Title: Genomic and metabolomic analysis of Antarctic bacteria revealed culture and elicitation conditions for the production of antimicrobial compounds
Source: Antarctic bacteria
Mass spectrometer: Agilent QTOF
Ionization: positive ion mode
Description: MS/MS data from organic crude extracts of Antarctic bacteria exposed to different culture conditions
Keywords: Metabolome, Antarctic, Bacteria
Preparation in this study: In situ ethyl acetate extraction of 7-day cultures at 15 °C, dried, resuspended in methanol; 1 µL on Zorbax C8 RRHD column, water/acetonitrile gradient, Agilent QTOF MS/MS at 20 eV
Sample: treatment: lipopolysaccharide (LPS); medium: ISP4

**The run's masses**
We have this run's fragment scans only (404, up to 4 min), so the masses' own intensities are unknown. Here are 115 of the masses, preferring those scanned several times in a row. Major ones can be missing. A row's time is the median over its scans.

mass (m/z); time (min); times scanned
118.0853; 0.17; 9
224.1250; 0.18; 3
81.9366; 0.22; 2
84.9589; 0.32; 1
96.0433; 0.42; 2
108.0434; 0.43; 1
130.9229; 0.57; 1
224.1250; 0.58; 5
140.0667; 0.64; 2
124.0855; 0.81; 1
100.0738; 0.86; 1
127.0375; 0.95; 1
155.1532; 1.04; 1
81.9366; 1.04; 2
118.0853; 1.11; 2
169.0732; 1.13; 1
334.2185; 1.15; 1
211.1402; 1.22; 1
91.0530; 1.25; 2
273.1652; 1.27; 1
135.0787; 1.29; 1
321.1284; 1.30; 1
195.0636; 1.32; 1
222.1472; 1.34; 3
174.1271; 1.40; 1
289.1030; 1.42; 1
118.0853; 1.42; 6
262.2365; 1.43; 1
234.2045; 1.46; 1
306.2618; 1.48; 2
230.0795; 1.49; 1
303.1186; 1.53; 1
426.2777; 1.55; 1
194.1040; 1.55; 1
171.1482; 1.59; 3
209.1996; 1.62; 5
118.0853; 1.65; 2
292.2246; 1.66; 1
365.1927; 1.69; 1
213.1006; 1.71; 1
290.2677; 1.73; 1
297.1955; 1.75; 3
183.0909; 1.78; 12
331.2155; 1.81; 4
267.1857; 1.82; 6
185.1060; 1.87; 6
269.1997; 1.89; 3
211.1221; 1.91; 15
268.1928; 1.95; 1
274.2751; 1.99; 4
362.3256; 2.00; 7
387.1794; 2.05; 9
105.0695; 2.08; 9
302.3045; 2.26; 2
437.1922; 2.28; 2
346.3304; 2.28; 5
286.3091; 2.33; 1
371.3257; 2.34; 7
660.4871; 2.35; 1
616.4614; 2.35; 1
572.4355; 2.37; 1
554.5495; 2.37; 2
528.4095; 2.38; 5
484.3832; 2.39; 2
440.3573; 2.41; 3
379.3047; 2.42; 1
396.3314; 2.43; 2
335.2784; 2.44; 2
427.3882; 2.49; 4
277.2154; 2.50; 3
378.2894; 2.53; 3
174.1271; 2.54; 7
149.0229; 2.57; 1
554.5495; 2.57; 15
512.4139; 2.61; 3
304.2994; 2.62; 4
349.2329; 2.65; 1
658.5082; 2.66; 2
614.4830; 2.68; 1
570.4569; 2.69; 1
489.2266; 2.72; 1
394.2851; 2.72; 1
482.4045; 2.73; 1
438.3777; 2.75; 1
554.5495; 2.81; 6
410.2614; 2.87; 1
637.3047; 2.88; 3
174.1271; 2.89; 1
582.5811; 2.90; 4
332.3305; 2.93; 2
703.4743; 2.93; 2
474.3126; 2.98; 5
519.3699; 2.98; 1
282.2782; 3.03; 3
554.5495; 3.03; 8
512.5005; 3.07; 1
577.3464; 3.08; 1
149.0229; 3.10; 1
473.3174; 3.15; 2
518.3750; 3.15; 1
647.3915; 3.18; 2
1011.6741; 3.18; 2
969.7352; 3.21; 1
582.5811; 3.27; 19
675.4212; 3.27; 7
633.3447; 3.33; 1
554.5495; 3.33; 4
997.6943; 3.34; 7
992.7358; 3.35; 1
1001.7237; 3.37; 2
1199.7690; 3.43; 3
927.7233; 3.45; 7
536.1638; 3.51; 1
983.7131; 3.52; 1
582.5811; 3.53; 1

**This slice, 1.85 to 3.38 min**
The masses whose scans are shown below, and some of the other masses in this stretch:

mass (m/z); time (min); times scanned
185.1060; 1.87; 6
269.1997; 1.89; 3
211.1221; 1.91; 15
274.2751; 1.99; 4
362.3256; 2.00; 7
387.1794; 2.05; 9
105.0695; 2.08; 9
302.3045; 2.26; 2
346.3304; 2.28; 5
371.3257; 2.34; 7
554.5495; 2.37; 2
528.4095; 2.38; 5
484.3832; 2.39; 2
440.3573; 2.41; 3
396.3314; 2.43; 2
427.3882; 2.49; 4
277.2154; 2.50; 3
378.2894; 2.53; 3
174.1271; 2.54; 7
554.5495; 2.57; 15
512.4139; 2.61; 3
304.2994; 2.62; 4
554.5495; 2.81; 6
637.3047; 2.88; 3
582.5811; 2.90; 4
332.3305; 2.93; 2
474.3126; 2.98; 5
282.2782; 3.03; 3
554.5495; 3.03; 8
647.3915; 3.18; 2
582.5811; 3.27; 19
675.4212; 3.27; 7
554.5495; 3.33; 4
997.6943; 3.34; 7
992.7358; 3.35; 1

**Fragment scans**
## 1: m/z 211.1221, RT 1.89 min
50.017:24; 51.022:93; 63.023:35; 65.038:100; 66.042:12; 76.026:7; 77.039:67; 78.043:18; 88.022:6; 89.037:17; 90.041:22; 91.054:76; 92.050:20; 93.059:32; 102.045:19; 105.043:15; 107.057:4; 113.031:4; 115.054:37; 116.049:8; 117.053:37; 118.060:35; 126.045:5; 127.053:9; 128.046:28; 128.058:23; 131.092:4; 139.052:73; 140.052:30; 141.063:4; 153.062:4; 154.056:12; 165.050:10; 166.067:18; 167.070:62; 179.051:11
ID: C14H15N2+; most likely C14H14N2 as [M+H]+. No structure assigned.
Fragment ions: 139.052 C11H7+ (loss of C3H8N2) | 127.053 C10H7+ (loss of C4H8N2) | 116.049 C8H6N+ (loss of C6H9N) | 115.054 C9H7+ (loss of C5H8N2) | 105.043 C6H5N2+ | 92.050 C6H6N+ | 91.054 C7H7+ | 89.037 C7H5+ | 77.039 C6H5+ | 65.038 C5H5+ | 63.023 C5H3+ | 51.022 C4H3+
Structure candidates for C14H14N2 [M+H]+, most likely first: N,N-diphenylaziridin-1-amine, c1ccc(N(c2ccccc2)N2CC2)cc1: 0.07 | 2-ethenyl-1,1-diphenylhydrazine, C=CNN(c1ccccc1)c1ccccc1: 0.05 | other: 0.88

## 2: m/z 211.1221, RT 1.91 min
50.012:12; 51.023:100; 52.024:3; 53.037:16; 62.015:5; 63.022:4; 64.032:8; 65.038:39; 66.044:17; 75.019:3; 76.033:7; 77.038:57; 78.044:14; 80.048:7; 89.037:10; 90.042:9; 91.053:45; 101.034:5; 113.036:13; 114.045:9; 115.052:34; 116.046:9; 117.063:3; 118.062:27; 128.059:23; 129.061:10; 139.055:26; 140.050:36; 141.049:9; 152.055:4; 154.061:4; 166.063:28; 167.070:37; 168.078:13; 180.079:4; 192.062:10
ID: C14H15N2+; most likely C14H14N2 as [M+H]+. No structure assigned.
Fragment ions: 180.079 C13H10N+ (loss of CH5N) | 166.063 C12H8N+ (loss of C2H7N) | 140.050 C10H6N+ (loss of C4H9N) | 139.055 C11H7+ (loss of C3H8N2) | 91.053 C7H7+ | 89.037 C7H5+ | 80.048 C5H6N+ | 77.038 C6H5+ | 65.038 C5H5+ | 53.037 C4H5+ | 51.023 C4H3+
Structure candidates for C14H14N2 [M+H]+, most likely first: N,N-diphenylaziridin-1-amine, c1ccc(N(c2ccccc2)N2CC2)cc1: 0.07 | 2-ethenyl-1,1-diphenylhydrazine, C=CNN(c1ccccc1)c1ccccc1: 0.05 | other: 0.88

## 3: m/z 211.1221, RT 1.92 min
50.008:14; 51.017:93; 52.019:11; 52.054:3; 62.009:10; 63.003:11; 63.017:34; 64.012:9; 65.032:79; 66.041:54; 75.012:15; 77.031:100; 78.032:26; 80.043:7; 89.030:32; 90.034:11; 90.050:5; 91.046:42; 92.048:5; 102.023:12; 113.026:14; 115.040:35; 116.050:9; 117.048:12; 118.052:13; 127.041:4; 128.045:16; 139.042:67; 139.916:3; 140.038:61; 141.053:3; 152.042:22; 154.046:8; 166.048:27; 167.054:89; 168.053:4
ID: Ion formula C14H15N2+; adduct and structure open. This scan alone may not settle the call. Much of the strong signal is not assigned to this ion.

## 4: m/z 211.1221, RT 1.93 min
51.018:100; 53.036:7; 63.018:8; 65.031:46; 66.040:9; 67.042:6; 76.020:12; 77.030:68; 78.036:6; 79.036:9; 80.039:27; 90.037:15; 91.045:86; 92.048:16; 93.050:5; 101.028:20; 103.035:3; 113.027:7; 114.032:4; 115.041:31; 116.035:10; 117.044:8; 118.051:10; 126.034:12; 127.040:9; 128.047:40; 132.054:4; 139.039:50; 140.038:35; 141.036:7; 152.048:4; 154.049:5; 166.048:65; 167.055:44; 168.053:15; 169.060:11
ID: Best ion formula, uncertain: C14H15N2+. This scan alone may not settle the call. Much of the strong signal is not assigned to this ion.

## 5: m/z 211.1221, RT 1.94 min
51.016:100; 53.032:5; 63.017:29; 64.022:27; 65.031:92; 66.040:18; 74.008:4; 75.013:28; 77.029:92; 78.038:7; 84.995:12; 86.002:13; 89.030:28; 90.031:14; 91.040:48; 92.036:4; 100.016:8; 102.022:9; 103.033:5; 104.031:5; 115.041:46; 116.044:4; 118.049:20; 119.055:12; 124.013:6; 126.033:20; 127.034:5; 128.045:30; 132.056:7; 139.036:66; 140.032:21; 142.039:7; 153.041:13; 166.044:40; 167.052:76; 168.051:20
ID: Ion formula C14H15N2+; adduct and structure open. This scan alone may not settle the call. Much of the strong signal is not assigned to this ion.

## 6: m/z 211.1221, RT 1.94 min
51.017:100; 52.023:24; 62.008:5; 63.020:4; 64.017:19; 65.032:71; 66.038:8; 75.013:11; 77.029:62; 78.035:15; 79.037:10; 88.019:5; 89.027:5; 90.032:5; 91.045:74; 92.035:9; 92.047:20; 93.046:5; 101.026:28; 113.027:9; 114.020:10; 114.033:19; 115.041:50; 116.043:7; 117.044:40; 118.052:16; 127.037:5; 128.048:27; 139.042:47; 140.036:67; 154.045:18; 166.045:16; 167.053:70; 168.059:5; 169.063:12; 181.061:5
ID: Ion formula C14H15N2+; adduct and structure open. This scan alone may not settle the call. Much of the strong signal is not assigned to this ion.

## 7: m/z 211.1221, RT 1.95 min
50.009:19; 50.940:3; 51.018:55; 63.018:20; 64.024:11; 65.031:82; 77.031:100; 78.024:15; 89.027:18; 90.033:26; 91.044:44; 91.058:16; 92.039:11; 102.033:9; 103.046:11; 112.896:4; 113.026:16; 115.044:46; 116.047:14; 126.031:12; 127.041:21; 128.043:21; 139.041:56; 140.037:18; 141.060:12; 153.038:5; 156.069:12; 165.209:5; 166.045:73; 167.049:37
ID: Ion formula C14H15N2+; adduct and structure open. This scan alone may not settle the call. Much of the strong signal is not assigned to this ion.

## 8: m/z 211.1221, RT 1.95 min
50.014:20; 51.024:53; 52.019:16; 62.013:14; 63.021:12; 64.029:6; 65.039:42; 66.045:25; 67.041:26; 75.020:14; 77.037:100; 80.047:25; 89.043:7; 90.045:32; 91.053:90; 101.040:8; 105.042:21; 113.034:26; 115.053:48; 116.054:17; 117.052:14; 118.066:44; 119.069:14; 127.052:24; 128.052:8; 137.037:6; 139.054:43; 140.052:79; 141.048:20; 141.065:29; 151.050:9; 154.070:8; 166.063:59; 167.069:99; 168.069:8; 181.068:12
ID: C14H15N2+; most likely C14H14N2 as [M+H]+. No structure assigned.
Fragment ions: 166.063 C12H8N+ (loss of C2H7N) | 139.054 C11H7+ (loss of C3H8N2) | 115.053 C9H7+ (loss of C5H8N2) | 101.040 C8H5+ | 91.053 C7H7+ | 77.037 C6H5+ | 65.039 C5H5+ | 63.021 C5H3+ | 52.019 C3H2N+ | 51.024 C4H3+
Structure candidates for C14H14N2 [M+H]+, most likely first: N,N-diphenylaziridin-1-amine, c1ccc(N(c2ccccc2)N2CC2)cc1: 0.07 | 2-ethenyl-1,1-diphenylhydrazine, C=CNN(c1ccccc1)c1ccccc1: 0.05 | other: 0.88

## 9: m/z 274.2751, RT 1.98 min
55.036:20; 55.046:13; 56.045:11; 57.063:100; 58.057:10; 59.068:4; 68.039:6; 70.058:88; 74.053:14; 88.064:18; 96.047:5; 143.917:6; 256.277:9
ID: Ion formula C16H36NO2+; adduct and structure open. This scan alone may not settle the call. Much of the strong signal is not assigned to this ion.

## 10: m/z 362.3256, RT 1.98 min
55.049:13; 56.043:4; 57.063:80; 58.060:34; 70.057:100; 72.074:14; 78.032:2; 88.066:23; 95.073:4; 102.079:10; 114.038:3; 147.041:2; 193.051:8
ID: Best ion formula, uncertain: C20H44NO4+. This scan alone may not settle the call. Much of the strong signal is not assigned to this ion.

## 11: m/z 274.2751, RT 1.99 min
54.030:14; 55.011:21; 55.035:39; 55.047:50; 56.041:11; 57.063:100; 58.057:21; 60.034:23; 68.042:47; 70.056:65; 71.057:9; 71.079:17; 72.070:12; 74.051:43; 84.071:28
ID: Best ion formula, uncertain: C16H36NO2+. This scan alone may not settle the call. Much of the strong signal is not assigned to this ion.

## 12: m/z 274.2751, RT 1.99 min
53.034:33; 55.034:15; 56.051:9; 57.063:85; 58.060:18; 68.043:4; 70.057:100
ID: Ion formula C16H36NO2+; adduct and structure open. This scan alone may not settle the call. Much of the strong signal is not assigned to this ion.

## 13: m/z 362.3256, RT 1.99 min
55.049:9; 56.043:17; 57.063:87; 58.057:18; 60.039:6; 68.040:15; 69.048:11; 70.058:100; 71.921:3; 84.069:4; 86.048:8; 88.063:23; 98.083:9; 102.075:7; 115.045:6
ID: Best ion formula, uncertain: C20H44NO4+. This scan alone may not settle the call. Much of the strong signal is not assigned to this ion.

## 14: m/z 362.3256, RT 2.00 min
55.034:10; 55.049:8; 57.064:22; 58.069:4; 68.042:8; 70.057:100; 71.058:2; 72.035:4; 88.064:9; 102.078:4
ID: Ion formula C20H44NO4+; adduct and structure open. This scan alone may not settle the call. Much of the strong signal is not assigned to this ion.

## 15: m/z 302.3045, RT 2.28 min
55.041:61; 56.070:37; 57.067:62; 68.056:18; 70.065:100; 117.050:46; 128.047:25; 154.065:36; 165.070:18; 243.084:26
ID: Best ion formula, uncertain: C18H40NO2+.

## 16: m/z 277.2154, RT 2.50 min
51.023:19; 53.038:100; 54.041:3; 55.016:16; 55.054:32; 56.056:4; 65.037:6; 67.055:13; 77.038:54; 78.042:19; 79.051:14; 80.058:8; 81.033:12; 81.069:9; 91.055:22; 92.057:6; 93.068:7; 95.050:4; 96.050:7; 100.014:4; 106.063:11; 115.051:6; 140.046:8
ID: C18H29O2+; most likely C18H28O2 as [M+H]+. No structure assigned. Class: Fatty Acyls.
Fragment ions: 93.068 C7H9+ | 91.055 C7H7+ | 81.069 C6H9+ | 81.033 C5H5O+ | 77.038 C6H5+ | 67.055 C5H7+ | 65.037 C5H5+ | 55.054 C4H7+ | 55.016 C3H3O+ | 53.038 C4H5+ | 51.023 C4H3+

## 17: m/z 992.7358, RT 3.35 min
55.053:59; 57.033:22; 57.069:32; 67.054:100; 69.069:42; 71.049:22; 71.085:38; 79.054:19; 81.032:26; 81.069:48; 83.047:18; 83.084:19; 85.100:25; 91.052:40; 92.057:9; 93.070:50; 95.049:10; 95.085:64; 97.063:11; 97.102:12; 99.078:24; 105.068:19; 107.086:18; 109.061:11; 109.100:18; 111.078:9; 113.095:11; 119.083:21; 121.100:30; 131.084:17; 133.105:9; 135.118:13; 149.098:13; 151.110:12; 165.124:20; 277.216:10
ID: Best ion formula, uncertain: C57H102NO12+.
Fragment ions: 277.216 C18H29O2+ | 151.110 C10H15O+ | 135.118 C10H15+ | 131.084 C10H11+ | 121.100 C9H13+ | 113.095 C7H13O+ | 109.100 C8H13+ | 107.086 C8H11+ | 97.102 C7H13+ | 97.063 C6H9O+ | 95.085 C7H11+ | 95.049 C6H7O+ | 93.070 C7H9+ | 91.052 C7H7+ | 85.100 C6H13+ | 83.084 C6H11+ | 81.069 C6H9+ | 81.032 C5H5O+ | 79.054 C6H7+ | 71.085 C5H11+ | 71.049 C4H7O+ | 69.069 C5H9+ | 67.054 C5H7+ | 57.069 C4H9+ | 57.033 C3H5O+ | 55.053 C4H7+

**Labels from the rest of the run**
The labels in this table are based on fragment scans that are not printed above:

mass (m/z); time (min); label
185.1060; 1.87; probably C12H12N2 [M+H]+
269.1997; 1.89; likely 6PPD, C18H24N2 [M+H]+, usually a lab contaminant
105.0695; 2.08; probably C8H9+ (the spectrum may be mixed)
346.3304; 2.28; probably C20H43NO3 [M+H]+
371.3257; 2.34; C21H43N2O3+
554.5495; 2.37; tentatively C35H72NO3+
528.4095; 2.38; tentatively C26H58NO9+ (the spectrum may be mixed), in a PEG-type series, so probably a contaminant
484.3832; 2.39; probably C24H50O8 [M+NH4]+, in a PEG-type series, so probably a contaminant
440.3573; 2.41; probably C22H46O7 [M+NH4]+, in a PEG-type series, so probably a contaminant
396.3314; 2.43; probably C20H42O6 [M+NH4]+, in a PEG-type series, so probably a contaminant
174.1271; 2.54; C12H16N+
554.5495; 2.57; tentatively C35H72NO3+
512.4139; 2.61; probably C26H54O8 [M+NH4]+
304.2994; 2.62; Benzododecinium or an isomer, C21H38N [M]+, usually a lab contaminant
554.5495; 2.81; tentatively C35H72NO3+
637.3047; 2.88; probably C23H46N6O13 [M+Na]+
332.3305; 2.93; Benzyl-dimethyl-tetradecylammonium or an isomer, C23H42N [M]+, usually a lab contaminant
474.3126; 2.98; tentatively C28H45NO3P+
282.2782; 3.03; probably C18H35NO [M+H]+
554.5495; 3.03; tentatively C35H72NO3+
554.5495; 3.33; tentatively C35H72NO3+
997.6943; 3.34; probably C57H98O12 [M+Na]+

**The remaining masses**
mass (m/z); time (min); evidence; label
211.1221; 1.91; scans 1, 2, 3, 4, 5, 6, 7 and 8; probably C14H14N2 [M+H]+
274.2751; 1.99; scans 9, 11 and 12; probably C16H36NO2+ (the spectrum may be mixed)
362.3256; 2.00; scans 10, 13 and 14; tentatively C20H44NO4+ (the spectrum may be mixed)
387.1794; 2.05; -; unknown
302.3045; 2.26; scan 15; tentatively C18H40NO2+
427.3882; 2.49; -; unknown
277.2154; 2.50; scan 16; probably C18H28O2 [M+H]+
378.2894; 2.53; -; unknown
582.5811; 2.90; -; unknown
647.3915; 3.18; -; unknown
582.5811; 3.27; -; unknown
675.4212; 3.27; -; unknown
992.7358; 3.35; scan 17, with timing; probably [M+NH4]+ of the molecule that gives 997.6943 (C57H98O12)

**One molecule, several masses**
- At 3.34 min, 2 masses probably come from one molecule, C57H98O12: 997.6943 [M+Na]+ and 992.7358 [M+NH4]+.